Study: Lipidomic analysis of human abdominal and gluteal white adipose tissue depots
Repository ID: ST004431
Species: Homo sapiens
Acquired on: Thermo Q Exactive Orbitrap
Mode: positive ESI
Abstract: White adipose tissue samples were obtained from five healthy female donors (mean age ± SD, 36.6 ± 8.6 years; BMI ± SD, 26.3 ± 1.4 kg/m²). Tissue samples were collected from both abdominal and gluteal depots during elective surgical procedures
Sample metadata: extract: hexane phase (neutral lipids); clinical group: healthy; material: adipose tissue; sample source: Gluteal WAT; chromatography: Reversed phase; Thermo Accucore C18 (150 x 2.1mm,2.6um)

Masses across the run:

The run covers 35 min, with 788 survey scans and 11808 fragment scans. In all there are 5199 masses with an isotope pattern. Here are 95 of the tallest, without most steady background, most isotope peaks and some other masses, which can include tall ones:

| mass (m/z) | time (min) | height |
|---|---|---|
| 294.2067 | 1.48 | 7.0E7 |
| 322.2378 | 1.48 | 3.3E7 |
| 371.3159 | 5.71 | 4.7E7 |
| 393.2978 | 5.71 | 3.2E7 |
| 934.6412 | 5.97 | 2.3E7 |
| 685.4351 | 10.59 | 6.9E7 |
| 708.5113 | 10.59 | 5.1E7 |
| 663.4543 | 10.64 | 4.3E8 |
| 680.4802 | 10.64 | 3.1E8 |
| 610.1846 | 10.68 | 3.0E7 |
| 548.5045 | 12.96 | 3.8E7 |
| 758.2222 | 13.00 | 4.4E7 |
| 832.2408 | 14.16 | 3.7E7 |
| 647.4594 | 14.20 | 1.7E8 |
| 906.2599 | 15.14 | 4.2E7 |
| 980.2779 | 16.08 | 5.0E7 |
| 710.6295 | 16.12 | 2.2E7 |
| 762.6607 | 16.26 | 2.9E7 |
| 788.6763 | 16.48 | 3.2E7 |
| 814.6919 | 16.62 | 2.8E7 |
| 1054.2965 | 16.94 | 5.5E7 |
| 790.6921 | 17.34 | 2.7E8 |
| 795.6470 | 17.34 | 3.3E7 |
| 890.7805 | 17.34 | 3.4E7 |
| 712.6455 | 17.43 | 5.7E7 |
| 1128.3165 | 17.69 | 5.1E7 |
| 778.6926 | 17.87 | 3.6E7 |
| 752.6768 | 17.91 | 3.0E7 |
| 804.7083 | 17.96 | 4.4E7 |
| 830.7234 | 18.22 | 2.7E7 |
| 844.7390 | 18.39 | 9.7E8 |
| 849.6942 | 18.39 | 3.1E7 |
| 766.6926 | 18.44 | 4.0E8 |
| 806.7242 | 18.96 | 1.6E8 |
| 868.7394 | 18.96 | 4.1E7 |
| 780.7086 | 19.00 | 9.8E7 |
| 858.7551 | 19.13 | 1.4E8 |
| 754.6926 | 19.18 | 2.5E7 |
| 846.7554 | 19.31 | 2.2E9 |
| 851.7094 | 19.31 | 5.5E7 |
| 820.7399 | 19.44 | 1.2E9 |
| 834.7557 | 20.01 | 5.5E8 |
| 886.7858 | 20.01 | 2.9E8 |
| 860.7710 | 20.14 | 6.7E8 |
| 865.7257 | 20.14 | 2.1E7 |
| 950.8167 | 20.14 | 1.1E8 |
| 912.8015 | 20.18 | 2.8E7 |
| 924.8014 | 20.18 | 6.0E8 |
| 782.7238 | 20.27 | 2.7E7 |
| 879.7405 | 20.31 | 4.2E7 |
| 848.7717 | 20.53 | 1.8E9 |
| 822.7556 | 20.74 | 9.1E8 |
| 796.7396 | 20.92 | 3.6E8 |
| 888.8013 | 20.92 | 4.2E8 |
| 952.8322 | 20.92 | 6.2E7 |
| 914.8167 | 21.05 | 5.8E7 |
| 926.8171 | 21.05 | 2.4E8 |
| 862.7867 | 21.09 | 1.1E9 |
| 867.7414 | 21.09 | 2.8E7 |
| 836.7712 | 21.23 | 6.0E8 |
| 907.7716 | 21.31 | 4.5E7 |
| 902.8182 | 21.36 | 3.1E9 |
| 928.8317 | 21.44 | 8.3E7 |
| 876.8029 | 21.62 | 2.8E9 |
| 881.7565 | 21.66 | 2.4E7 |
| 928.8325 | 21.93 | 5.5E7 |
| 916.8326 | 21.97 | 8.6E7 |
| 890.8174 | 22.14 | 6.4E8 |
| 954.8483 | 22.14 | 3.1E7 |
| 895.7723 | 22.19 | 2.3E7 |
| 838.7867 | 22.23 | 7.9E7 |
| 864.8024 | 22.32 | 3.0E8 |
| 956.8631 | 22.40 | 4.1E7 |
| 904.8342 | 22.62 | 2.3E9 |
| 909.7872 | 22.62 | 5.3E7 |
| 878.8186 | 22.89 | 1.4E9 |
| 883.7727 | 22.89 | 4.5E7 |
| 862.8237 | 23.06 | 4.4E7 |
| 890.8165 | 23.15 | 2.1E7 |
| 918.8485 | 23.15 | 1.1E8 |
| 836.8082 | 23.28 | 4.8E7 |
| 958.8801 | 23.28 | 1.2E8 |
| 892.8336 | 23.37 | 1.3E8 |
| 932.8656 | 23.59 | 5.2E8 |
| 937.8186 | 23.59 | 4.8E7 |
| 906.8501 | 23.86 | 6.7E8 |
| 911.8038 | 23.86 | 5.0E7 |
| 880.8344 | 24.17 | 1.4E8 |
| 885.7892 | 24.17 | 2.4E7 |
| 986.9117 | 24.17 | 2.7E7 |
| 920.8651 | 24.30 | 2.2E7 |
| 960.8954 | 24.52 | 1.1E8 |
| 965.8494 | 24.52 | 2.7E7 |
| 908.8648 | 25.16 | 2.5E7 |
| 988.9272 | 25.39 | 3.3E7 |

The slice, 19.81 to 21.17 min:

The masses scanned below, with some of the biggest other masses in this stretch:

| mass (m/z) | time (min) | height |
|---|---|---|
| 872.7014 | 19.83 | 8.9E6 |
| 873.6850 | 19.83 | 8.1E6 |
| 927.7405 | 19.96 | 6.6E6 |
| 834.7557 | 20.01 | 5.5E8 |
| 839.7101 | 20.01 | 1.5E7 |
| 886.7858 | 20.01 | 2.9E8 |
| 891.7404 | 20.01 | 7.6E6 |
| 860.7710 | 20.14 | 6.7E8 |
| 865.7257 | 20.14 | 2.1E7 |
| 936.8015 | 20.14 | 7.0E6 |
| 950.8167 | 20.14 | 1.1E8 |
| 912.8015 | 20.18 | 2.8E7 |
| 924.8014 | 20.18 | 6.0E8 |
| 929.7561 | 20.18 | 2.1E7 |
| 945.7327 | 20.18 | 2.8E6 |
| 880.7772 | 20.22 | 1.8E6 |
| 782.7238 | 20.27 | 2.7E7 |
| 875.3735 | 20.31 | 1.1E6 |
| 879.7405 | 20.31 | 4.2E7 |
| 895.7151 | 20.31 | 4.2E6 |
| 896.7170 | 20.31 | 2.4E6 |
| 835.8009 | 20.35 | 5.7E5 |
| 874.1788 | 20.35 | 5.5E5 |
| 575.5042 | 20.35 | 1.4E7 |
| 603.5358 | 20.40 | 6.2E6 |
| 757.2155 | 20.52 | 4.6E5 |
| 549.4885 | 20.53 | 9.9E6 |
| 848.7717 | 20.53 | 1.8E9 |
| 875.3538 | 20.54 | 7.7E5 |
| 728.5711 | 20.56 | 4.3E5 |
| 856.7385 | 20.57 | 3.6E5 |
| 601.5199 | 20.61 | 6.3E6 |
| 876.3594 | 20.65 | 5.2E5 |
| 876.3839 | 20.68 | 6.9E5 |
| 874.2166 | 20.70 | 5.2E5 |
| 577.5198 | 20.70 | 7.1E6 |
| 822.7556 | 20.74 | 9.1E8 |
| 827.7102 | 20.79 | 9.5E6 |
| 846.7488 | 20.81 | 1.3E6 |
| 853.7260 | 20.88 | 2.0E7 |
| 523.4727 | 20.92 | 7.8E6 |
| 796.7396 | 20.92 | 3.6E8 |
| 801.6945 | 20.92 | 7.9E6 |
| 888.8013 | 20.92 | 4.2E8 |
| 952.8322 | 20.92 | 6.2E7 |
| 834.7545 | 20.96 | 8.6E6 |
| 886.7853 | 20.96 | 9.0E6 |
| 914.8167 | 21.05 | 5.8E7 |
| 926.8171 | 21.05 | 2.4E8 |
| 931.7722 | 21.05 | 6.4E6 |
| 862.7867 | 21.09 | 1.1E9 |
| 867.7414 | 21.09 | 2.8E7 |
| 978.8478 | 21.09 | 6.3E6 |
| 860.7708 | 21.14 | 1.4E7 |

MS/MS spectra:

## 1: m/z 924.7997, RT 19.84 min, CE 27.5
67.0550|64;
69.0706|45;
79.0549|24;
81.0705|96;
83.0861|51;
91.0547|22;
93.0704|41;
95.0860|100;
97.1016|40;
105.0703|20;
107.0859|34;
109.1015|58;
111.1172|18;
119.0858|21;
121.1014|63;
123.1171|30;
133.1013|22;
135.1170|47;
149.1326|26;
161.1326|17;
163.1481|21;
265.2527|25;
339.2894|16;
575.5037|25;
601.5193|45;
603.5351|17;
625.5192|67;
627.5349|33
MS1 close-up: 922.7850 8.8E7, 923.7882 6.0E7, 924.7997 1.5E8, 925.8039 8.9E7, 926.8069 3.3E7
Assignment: Lipid: TG 56:6 (C59H102O6, [M+NH4]+).
Assigned peaks:
- 67.0550 C5H7+
- 69.0706 C5H9+
- 79.0549 C6H7+
- 81.0705 C6H9+
- 83.0861 C6H11+
- 91.0547 C7H7+
- 93.0704 C7H9+
- 95.0860 C7H11+
- 97.1016 C7H13+
- 105.0703 C8H9+
- 107.0859 C8H11+
- 109.1015 C8H13+
- 111.1172 C8H15+
- 119.0858 C9H11+
- 133.1013 C10H13+
- 149.1326 C11H17+
- 161.1326 C12H17+
- 163.1481 C12H19+
- 603.5351 C39H71O4+

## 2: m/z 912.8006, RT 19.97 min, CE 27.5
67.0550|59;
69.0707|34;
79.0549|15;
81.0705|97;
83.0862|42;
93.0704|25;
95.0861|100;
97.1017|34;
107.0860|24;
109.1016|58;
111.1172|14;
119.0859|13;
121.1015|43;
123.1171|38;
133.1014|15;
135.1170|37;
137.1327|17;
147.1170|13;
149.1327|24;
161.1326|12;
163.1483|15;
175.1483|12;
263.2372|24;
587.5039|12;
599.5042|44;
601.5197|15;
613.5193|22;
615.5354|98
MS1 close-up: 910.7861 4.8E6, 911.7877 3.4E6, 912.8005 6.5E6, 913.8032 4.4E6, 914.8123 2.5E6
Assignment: Level 3: TG 55:5 | C58H102O6 | [M+NH4]+. Only the total of carbons and double bonds is known.
Assigned peaks:
- 67.0550 C5H7+
- 69.0707 C5H9+
- 79.0549 C6H7+
- 81.0705 C6H9+
- 83.0862 C6H11+
- 93.0704 C7H9+
- 95.0861 C7H11+
- 97.1017 C7H13+
- 107.0860 C8H11+
- 109.1016 C8H13+
- 111.1172 C8H15+
- 119.0859 C9H11+
- 133.1014 C10H13+
- 137.1327 C10H17+
- 147.1170 C11H15+
- 149.1327 C11H17+
- 161.1326 C12H17+
- 163.1483 C12H19+
- 175.1483 C13H19+
- 263.2372 C18H31O+
- 587.5039 C38H67O4+
- 599.5042 C39H67O4+
- 601.5197 C39H69O4+
- 615.5354 C40H71O4+

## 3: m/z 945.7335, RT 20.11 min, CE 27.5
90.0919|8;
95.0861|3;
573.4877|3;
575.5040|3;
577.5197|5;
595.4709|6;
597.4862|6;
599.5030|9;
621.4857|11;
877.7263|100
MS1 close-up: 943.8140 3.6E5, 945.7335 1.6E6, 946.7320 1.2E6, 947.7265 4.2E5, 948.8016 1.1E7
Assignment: This mass peaks at the same time as that of scan 1, and together they fit one molecule, C59H102O6, as [M+NH4]+ there and [M+K]+ here. So this ion is probably C59H102KO6+.

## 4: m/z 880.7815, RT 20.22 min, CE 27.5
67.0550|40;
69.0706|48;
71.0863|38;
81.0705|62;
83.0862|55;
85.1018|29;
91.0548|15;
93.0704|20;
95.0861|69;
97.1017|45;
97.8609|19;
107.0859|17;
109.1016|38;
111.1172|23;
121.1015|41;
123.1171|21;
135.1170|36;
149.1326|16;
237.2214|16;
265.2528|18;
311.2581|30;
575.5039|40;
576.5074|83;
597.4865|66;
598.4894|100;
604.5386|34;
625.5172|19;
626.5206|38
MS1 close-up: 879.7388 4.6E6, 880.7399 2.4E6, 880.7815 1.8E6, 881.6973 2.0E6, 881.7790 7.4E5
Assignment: Small ions: 149.1326 C11H17+, 111.1172 C8H15+, 109.1016 C8H13+, 107.0859 C8H11+, 97.1017 C7H13+, 95.0861 C7H11+, 93.0704 C7H9+, 91.0548 C7H7+, 85.1018 C6H13+, 83.0862 C6H11+, 81.0705 C6H9+, 71.0863 C5H11+, 69.0706 C5H9+, 67.0550 C5H7+. Commonly read as 91.0548 (benzyl or tropylium), though other structures fit. Formula: undetermined. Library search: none. The spectrum may be mixed.

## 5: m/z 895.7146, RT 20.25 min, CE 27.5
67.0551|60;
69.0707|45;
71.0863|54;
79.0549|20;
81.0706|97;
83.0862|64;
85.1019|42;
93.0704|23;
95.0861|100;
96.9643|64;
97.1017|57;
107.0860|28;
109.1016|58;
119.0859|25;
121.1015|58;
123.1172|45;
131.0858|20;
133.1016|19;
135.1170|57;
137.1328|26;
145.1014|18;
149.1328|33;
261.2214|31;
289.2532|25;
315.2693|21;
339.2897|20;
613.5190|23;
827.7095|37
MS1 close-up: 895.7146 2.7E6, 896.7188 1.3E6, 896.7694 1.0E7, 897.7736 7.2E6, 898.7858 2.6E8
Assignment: Best ion formula, uncertain: C55H100KO6+.
Assigned peaks:
- 67.0551 C5H7+
- 69.0707 C5H9+
- 71.0863 C5H11+
- 79.0549 C6H7+
- 81.0706 C6H9+
- 83.0862 C6H11+
- 85.1019 C6H13+
- 93.0704 C7H9+
- 95.0861 C7H11+
- 97.1017 C7H13+
- 107.0860 C8H11+
- 109.1016 C8H13+
- 119.0859 C9H11+
- 131.0858 C10H11+
- 133.1016 C10H13+
- 137.1328 C10H17+
- 145.1014 C11H13+
- 149.1328 C11H17+
- 261.2214 C18H29O+
- 289.2532 C20H33O+
- 315.2693 C22H35O+
- 339.2897 C21H39O3+

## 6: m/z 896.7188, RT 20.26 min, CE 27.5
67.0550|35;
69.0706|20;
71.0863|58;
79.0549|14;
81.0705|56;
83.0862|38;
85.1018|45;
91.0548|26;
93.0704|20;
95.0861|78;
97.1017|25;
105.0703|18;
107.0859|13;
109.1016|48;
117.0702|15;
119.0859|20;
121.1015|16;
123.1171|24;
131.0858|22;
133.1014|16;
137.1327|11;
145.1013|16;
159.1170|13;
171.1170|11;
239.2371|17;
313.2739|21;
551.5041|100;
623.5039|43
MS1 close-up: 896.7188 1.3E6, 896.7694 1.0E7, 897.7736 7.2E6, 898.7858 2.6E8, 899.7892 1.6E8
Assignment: Small ions: 171.1170 C13H15+, 159.1170 C12H15+, 145.1013 C11H13+, 137.1327 C10H17+, 133.1014 C10H13+, 131.0858 C10H11+, 119.0859 C9H11+, 117.0702 C9H9+, 109.1016 C8H13+, 107.0859 C8H11+, 105.0703 C8H9+, 97.1017 C7H13+, 95.0861 C7H11+, 93.0704 C7H9+, 91.0548 C7H7+, 85.1018 C6H13+, 83.0862 C6H11+, 81.0705 C6H9+, 79.0549 C6H7+, 71.0863 C5H11+, 69.0706 C5H9+, 67.0550 C5H7+. Commonly read as 91.0548 (benzyl or tropylium), though other structures fit. Formula: undetermined. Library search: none. The spectrum may be mixed.

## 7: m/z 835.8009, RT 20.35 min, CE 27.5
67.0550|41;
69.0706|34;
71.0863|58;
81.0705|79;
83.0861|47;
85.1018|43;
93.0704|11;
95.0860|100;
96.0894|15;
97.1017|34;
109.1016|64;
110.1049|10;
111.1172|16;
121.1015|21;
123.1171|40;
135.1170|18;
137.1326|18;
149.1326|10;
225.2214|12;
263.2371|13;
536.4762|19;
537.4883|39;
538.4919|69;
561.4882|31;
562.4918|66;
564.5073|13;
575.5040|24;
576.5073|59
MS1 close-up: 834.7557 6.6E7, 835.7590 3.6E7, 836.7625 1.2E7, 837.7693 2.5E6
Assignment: Small ions: 149.1326 C11H17+, 137.1326 C10H17+, 111.1172 C8H15+, 109.1016 C8H13+, 97.1017 C7H13+, 95.0860 C7H11+, 93.0704 C7H9+, 85.1018 C6H13+, 83.0861 C6H11+, 81.0705 C6H9+, 71.0863 C5H11+, 69.0706 C5H9+, 67.0550 C5H7+. Formula: undetermined. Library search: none. The spectrum may be mixed.

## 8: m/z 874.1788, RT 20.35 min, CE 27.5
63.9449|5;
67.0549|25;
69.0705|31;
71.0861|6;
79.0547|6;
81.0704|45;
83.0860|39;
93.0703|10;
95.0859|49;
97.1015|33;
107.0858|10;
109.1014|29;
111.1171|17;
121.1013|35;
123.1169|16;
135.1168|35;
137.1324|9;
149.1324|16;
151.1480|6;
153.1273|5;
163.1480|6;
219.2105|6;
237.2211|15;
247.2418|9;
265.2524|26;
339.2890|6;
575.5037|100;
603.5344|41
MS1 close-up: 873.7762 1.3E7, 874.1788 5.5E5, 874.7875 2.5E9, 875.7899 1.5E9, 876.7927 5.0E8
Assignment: Small ions: 111.1171 C8H15+, 109.1014 C8H13+, 107.0858 C8H11+, 97.1015 C7H13+, 95.0859 C7H11+, 93.0703 C7H9+, 83.0860 C6H11+, 81.0704 C6H9+, 79.0547 C6H7+, 71.0861 C5H11+, 69.0705 C5H9+, 67.0549 C5H7+. Formula: undetermined. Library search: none. The spectrum may be mixed.

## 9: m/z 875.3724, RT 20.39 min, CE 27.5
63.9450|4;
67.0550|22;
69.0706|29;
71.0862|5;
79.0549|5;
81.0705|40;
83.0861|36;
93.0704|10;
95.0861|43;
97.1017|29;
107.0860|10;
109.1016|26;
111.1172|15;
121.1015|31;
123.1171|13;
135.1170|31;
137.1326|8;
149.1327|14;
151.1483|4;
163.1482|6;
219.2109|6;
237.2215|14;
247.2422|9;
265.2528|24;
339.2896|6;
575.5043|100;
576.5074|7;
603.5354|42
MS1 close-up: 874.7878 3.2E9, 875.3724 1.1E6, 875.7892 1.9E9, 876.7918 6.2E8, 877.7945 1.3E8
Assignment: Small ions: 149.1327 C11H17+, 137.1326 C10H17+, 111.1172 C8H15+, 109.1016 C8H13+, 107.0860 C8H11+, 97.1017 C7H13+, 95.0861 C7H11+, 93.0704 C7H9+, 83.0861 C6H11+, 81.0705 C6H9+, 79.0549 C6H7+, 71.0862 C5H11+, 69.0706 C5H9+, 67.0550 C5H7+. Formula: undetermined. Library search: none. The spectrum may be mixed.

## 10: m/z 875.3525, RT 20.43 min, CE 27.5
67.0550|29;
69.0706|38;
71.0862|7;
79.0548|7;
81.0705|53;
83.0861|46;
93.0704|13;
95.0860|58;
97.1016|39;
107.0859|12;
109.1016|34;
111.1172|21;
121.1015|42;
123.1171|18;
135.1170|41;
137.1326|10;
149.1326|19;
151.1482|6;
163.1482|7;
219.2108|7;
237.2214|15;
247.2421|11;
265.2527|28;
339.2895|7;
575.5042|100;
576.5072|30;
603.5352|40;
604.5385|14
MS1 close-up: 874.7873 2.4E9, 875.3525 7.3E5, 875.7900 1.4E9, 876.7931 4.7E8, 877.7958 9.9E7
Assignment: Small ions: 151.1482 C11H19+, 149.1326 C11H17+, 137.1326 C10H17+, 111.1172 C8H15+, 109.1016 C8H13+, 107.0859 C8H11+, 97.1016 C7H13+, 95.0860 C7H11+, 93.0704 C7H9+, 83.0861 C6H11+, 81.0705 C6H9+, 79.0548 C6H7+, 71.0862 C5H11+, 69.0706 C5H9+, 67.0550 C5H7+. Formula: undetermined. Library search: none. The spectrum may be mixed.

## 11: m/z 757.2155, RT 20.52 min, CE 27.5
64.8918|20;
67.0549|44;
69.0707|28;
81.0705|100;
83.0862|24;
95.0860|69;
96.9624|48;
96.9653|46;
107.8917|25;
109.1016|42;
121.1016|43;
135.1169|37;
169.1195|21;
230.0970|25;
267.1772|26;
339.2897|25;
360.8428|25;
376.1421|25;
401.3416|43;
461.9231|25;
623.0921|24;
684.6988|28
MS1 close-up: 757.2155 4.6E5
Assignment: Small ions: 109.1016 C8H13+, 95.0860 C7H11+, 83.0862 C6H11+, 81.0705 C6H9+, 69.0707 C5H9+, 67.0549 C5H7+. Formula: undetermined. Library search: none.

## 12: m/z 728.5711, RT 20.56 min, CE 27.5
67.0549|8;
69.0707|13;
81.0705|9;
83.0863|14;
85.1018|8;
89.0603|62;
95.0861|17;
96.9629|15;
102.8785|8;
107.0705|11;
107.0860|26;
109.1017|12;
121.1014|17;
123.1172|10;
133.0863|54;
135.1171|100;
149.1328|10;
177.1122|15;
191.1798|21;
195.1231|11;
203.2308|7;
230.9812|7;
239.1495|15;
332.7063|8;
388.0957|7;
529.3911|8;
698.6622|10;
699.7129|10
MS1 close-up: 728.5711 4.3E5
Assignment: Small ions: 149.1328 C11H17+, 133.0863 C6H13O3+, 109.1017 C8H13+, 107.0860 C8H11+, 107.0705 C4H11O3+, 95.0861 C7H11+, 89.0603 C4H9O2+, 85.1018 C6H13+, 83.0863 C6H11+, 81.0705 C6H9+, 69.0707 C5H9+, 67.0549 C5H7+. Commonly read as 133.0863 (polyethylene glycol unit), 89.0603 (polyethylene glycol unit), though other structures fit. Formula: undetermined. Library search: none.

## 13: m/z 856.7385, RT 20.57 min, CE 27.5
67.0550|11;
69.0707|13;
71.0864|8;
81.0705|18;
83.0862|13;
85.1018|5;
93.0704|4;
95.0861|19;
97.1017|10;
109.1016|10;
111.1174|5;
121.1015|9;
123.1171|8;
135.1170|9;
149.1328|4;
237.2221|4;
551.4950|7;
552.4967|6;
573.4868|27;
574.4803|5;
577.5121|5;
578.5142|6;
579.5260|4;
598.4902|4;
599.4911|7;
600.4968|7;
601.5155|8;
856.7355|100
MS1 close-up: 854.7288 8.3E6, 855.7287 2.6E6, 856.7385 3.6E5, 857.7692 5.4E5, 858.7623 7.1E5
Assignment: Ion formula C52H99NNaO6+; adduct and structure open. This ion alone may not settle the call. (p = 0.96).
Assigned peaks:
- 67.0550 C5H7+
- 69.0707 C5H9+
- 71.0864 C5H11+
- 81.0705 C6H9+
- 83.0862 C6H11+
- 85.1018 C6H13+
- 93.0704 C7H9+
- 95.0861 C7H11+
- 97.1017 C7H13+
- 109.1016 C8H13+
- 111.1174 C8H15+
- 149.1328 C11H17+
- 237.2221 C16H29O+
- 552.4967 C32H67NNaO4+
- 573.4868 C35H66NaO4+
- 578.5142 C34H69NNaO4+
- 599.4911 C36H66NNaO4+•
- 600.4968 C36H67NNaO4+
- 856.7355 C52H99NNaO6+ (precursor)

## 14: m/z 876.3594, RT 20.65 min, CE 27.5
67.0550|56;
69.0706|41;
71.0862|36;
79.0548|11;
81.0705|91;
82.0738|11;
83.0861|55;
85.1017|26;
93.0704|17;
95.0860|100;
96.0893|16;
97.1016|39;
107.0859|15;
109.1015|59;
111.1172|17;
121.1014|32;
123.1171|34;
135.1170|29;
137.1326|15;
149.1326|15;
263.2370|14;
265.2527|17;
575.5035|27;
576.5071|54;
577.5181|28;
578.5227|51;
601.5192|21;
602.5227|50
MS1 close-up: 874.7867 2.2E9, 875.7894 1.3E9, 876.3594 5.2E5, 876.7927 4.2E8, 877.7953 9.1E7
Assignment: Small ions: 149.1326 C11H17+, 137.1326 C10H17+, 111.1172 C8H15+, 109.1015 C8H13+, 107.0859 C8H11+, 97.1016 C7H13+, 95.0860 C7H11+, 93.0704 C7H9+, 85.1017 C6H13+, 83.0861 C6H11+, 81.0705 C6H9+, 79.0548 C6H7+, 71.0862 C5H11+, 69.0706 C5H9+, 67.0550 C5H7+. Formula: undetermined. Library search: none. The spectrum may be mixed.

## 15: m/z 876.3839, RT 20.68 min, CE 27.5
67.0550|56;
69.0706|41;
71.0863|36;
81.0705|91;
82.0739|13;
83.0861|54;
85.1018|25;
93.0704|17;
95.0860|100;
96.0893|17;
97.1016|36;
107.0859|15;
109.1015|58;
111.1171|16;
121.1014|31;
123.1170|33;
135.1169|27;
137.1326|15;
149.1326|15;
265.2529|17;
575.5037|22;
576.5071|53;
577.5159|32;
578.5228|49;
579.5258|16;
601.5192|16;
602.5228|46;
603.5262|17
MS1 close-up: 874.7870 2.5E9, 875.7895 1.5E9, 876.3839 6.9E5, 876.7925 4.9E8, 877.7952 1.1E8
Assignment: Small ions: 149.1326 C11H17+, 137.1326 C10H17+, 111.1171 C8H15+, 109.1015 C8H13+, 107.0859 C8H11+, 97.1016 C7H13+, 95.0860 C7H11+, 93.0704 C7H9+, 85.1018 C6H13+, 83.0861 C6H11+, 81.0705 C6H9+, 71.0863 C5H11+, 69.0706 C5H9+, 67.0550 C5H7+. Formula: undetermined. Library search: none. The spectrum may be mixed.

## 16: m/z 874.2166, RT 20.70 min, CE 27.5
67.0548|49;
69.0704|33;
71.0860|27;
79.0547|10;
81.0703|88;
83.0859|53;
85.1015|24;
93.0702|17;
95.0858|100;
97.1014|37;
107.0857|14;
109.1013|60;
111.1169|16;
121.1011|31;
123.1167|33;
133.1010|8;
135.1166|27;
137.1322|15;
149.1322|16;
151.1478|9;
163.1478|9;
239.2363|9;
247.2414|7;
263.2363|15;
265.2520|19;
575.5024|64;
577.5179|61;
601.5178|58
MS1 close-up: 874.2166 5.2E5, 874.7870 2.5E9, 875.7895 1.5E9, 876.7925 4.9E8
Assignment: Small ions: 111.1169 C8H15+, 109.1013 C8H13+, 107.0857 C8H11+, 97.1014 C7H13+, 95.0858 C7H11+, 93.0702 C7H9+, 85.1015 C6H13+, 83.0859 C6H11+, 81.0703 C6H9+, 79.0547 C6H7+, 71.0860 C5H11+, 69.0704 C5H9+, 67.0548 C5H7+. Formula: undetermined. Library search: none. The spectrum may be mixed.

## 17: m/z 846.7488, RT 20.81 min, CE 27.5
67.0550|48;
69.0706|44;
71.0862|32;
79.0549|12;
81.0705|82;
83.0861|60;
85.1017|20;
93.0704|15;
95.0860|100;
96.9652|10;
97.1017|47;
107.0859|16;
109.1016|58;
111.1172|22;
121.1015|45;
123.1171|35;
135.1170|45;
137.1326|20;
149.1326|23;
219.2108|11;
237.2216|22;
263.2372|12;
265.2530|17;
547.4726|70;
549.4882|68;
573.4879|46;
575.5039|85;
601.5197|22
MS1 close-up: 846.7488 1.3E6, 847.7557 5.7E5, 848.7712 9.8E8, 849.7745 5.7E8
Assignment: Small ions: 149.1326 C11H17+, 137.1326 C10H17+, 111.1172 C8H15+, 109.1016 C8H13+, 107.0859 C8H11+, 97.1017 C7H13+, 95.0860 C7H11+, 93.0704 C7H9+, 85.1017 C6H13+, 83.0861 C6H11+, 81.0705 C6H9+, 79.0549 C6H7+, 71.0862 C5H11+, 69.0706 C5H9+, 67.0550 C5H7+. Formula: undetermined. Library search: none.

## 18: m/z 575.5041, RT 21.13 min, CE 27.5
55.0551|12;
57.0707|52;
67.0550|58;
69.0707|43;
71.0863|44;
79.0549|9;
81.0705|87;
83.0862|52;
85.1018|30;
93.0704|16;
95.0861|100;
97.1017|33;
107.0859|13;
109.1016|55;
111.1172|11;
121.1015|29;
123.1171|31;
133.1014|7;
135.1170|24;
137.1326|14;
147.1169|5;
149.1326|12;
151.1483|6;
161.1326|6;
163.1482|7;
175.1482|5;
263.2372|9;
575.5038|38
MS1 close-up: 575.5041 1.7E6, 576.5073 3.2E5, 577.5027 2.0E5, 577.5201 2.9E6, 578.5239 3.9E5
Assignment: Ion formula C37H67O4+; adduct and structure open. (p = 1.00). Likely class: Glycerolipids.
Assigned peaks:
- 55.0551 C4H7+
- 57.0707 C4H9+
- 67.0550 C5H7+
- 69.0707 C5H9+
- 71.0863 C5H11+
- 79.0549 C6H7+
- 81.0705 C6H9+
- 83.0862 C6H11+
- 85.1018 C6H13+
- 93.0704 C7H9+
- 95.0861 C7H11+
- 97.1017 C7H13+
- 107.0859 C8H11+
- 109.1016 C8H13+
- 111.1172 C8H15+
- 133.1014 C10H13+
- 137.1326 C10H17+
- 147.1169 C11H15+
- 149.1326 C11H17+
- 151.1483 C11H19+
- 161.1326 C12H17+
- 163.1482 C12H19+
- 175.1482 C13H19+
- 263.2372 C18H31O+
- 575.5038 C37H67O4+ (precursor)

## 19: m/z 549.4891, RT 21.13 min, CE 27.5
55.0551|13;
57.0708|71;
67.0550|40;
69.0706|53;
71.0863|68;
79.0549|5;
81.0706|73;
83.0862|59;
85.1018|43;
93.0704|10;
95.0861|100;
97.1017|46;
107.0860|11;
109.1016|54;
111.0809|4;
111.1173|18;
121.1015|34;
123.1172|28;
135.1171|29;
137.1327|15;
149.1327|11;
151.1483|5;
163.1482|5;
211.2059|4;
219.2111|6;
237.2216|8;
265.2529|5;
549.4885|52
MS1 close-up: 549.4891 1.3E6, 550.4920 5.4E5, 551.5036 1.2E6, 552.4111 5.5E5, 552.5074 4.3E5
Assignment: Likely formula C35H66O5 ([M+H-H2O]+, ion C35H65O4+). (p = 0.97). Likely class: Glycerolipids.
Assigned peaks:
- 55.0551 C4H7+
- 57.0708 C4H9+
- 67.0550 C5H7+
- 69.0706 C5H9+
- 71.0863 C5H11+
- 79.0549 C6H7+
- 81.0706 C6H9+
- 83.0862 C6H11+
- 85.1018 C6H13+
- 93.0704 C7H9+
- 95.0861 C7H11+
- 97.1017 C7H13+
- 107.0860 C8H11+
- 109.1016 C8H13+
- 111.0809 C7H11O+
- 111.1173 C8H15+
- 137.1327 C10H17+
- 149.1327 C11H17+
- 151.1483 C11H19+
- 163.1482 C12H19+
- 211.2059 C14H27O+
- 219.2111 C16H27+
- 237.2216 C16H29O+
- 265.2529 C18H33O+
- 549.4885 C35H65O4+ (precursor)

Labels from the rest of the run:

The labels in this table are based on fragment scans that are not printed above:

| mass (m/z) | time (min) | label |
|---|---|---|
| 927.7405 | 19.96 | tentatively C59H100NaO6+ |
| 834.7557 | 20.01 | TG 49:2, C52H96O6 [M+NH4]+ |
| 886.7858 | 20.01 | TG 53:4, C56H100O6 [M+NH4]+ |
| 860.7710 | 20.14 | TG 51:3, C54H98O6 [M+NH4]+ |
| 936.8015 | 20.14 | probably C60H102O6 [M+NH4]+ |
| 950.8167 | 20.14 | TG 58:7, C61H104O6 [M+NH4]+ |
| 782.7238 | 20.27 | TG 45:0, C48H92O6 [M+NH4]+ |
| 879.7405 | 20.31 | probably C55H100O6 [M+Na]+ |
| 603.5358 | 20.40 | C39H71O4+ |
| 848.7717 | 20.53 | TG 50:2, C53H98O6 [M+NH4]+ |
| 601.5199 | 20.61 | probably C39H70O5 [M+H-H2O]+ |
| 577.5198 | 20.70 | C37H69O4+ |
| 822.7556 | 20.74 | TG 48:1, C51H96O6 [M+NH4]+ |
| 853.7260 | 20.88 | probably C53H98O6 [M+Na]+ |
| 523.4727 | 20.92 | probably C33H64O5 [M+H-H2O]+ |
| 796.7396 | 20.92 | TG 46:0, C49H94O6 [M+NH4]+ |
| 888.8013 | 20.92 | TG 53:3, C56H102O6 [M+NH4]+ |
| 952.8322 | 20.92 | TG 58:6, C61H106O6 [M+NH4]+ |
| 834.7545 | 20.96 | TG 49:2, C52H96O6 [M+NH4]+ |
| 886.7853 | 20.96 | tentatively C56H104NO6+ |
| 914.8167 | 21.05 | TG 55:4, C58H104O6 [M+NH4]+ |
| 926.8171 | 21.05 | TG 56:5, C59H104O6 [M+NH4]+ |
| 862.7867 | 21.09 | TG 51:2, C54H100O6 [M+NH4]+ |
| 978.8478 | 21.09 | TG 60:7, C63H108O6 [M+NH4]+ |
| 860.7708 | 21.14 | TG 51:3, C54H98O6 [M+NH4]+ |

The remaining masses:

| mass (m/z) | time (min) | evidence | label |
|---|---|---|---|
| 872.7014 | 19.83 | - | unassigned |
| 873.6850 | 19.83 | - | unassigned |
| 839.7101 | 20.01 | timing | probably [M+Na]+ of the molecule that gives 834.7557 (TG 49:2) |
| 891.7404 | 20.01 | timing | probably [M+Na]+ of the molecule that gives 886.7858 (TG 53:4) |
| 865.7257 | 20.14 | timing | probably [M+Na]+ of the molecule that gives 860.7710 (TG 51:3) |
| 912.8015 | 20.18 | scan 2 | TG 55:5, C58H102O6 [M+NH4]+ |
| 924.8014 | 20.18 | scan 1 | TG 56:6, C59H102O6 [M+NH4]+ |
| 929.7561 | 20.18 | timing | probably [M+Na]+ of the molecule that gives 924.8014 (TG 56:6) |
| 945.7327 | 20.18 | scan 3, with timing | probably [M+K]+ of the molecule that gives 924.8014 (TG 56:6) |
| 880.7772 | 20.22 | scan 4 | unassigned |
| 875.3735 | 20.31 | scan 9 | unassigned |
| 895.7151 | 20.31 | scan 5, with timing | probably [M+K]+ of the molecule that gives 879.7405 (C55H100O6) |
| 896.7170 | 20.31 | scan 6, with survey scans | probably an isotope peak of 895.7151 |
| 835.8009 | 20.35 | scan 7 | unassigned |
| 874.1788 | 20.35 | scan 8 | unassigned |
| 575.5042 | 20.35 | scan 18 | C37H67O4+ |
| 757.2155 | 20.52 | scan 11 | unassigned |
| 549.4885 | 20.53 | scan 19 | probably C35H66O5 [M+H-H2O]+ |
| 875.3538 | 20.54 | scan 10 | unassigned |
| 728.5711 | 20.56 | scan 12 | unassigned |
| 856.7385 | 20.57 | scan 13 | probably C52H99NNaO6+ |
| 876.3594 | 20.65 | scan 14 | unassigned |
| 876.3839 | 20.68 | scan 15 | unassigned |
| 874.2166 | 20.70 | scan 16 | unassigned |
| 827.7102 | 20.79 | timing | probably [M+Na]+ of the molecule that gives 822.7556 (TG 48:1) |
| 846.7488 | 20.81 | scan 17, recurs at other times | unassigned (perhaps background, or a peak's tail) |
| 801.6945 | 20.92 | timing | probably [M+Na]+ of the molecule that gives 796.7396 (TG 46:0) |
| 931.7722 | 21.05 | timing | probably [M+Na]+ of the molecule that gives 926.8171 (TG 56:5) |
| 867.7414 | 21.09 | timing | probably [M+Na]+ of the molecule that gives 862.7867 (TG 51:2) |

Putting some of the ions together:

- At 20.01 min, 2 masses probably come from one molecule, TG 49:2 (C52H96O6): 834.7557 [M+NH4]+ and 839.7101 [M+Na]+.
- At 20.01 min, 2 masses probably come from one molecule, TG 53:4 (C56H100O6): 886.7858 [M+NH4]+ and 891.7404 [M+Na]+.
- At 20.14 min, 2 masses probably come from one molecule, TG 51:3 (C54H98O6): 860.7710 [M+NH4]+ and 865.7257 [M+Na]+.
- At 20.18 min, 3 masses probably come from one molecule, TG 56:6 (C59H102O6): 924.8014 [M+NH4]+, 929.7561 [M+Na]+ and 945.7327 [M+K]+.
- At 20.31 min, 2 masses probably come from one molecule, C55H100O6: 879.7405 [M+Na]+ and 895.7151 [M+K]+.
- At 20.74 min, 2 masses probably come from one molecule, TG 48:1 (C51H96O6): 822.7556 [M+NH4]+ and 827.7102 [M+Na]+.
- At 20.92 min, 2 masses probably come from one molecule, TG 46:0 (C49H94O6): 796.7396 [M+NH4]+ and 801.6945 [M+Na]+.
- At 21.05 min, 2 masses probably come from one molecule, TG 56:5 (C59H104O6): 926.8171 [M+NH4]+ and 931.7722 [M+Na]+.
- At 21.09 min, 2 masses probably come from one molecule, TG 51:2 (C54H100O6): 862.7867 [M+NH4]+ and 867.7414 [M+Na]+.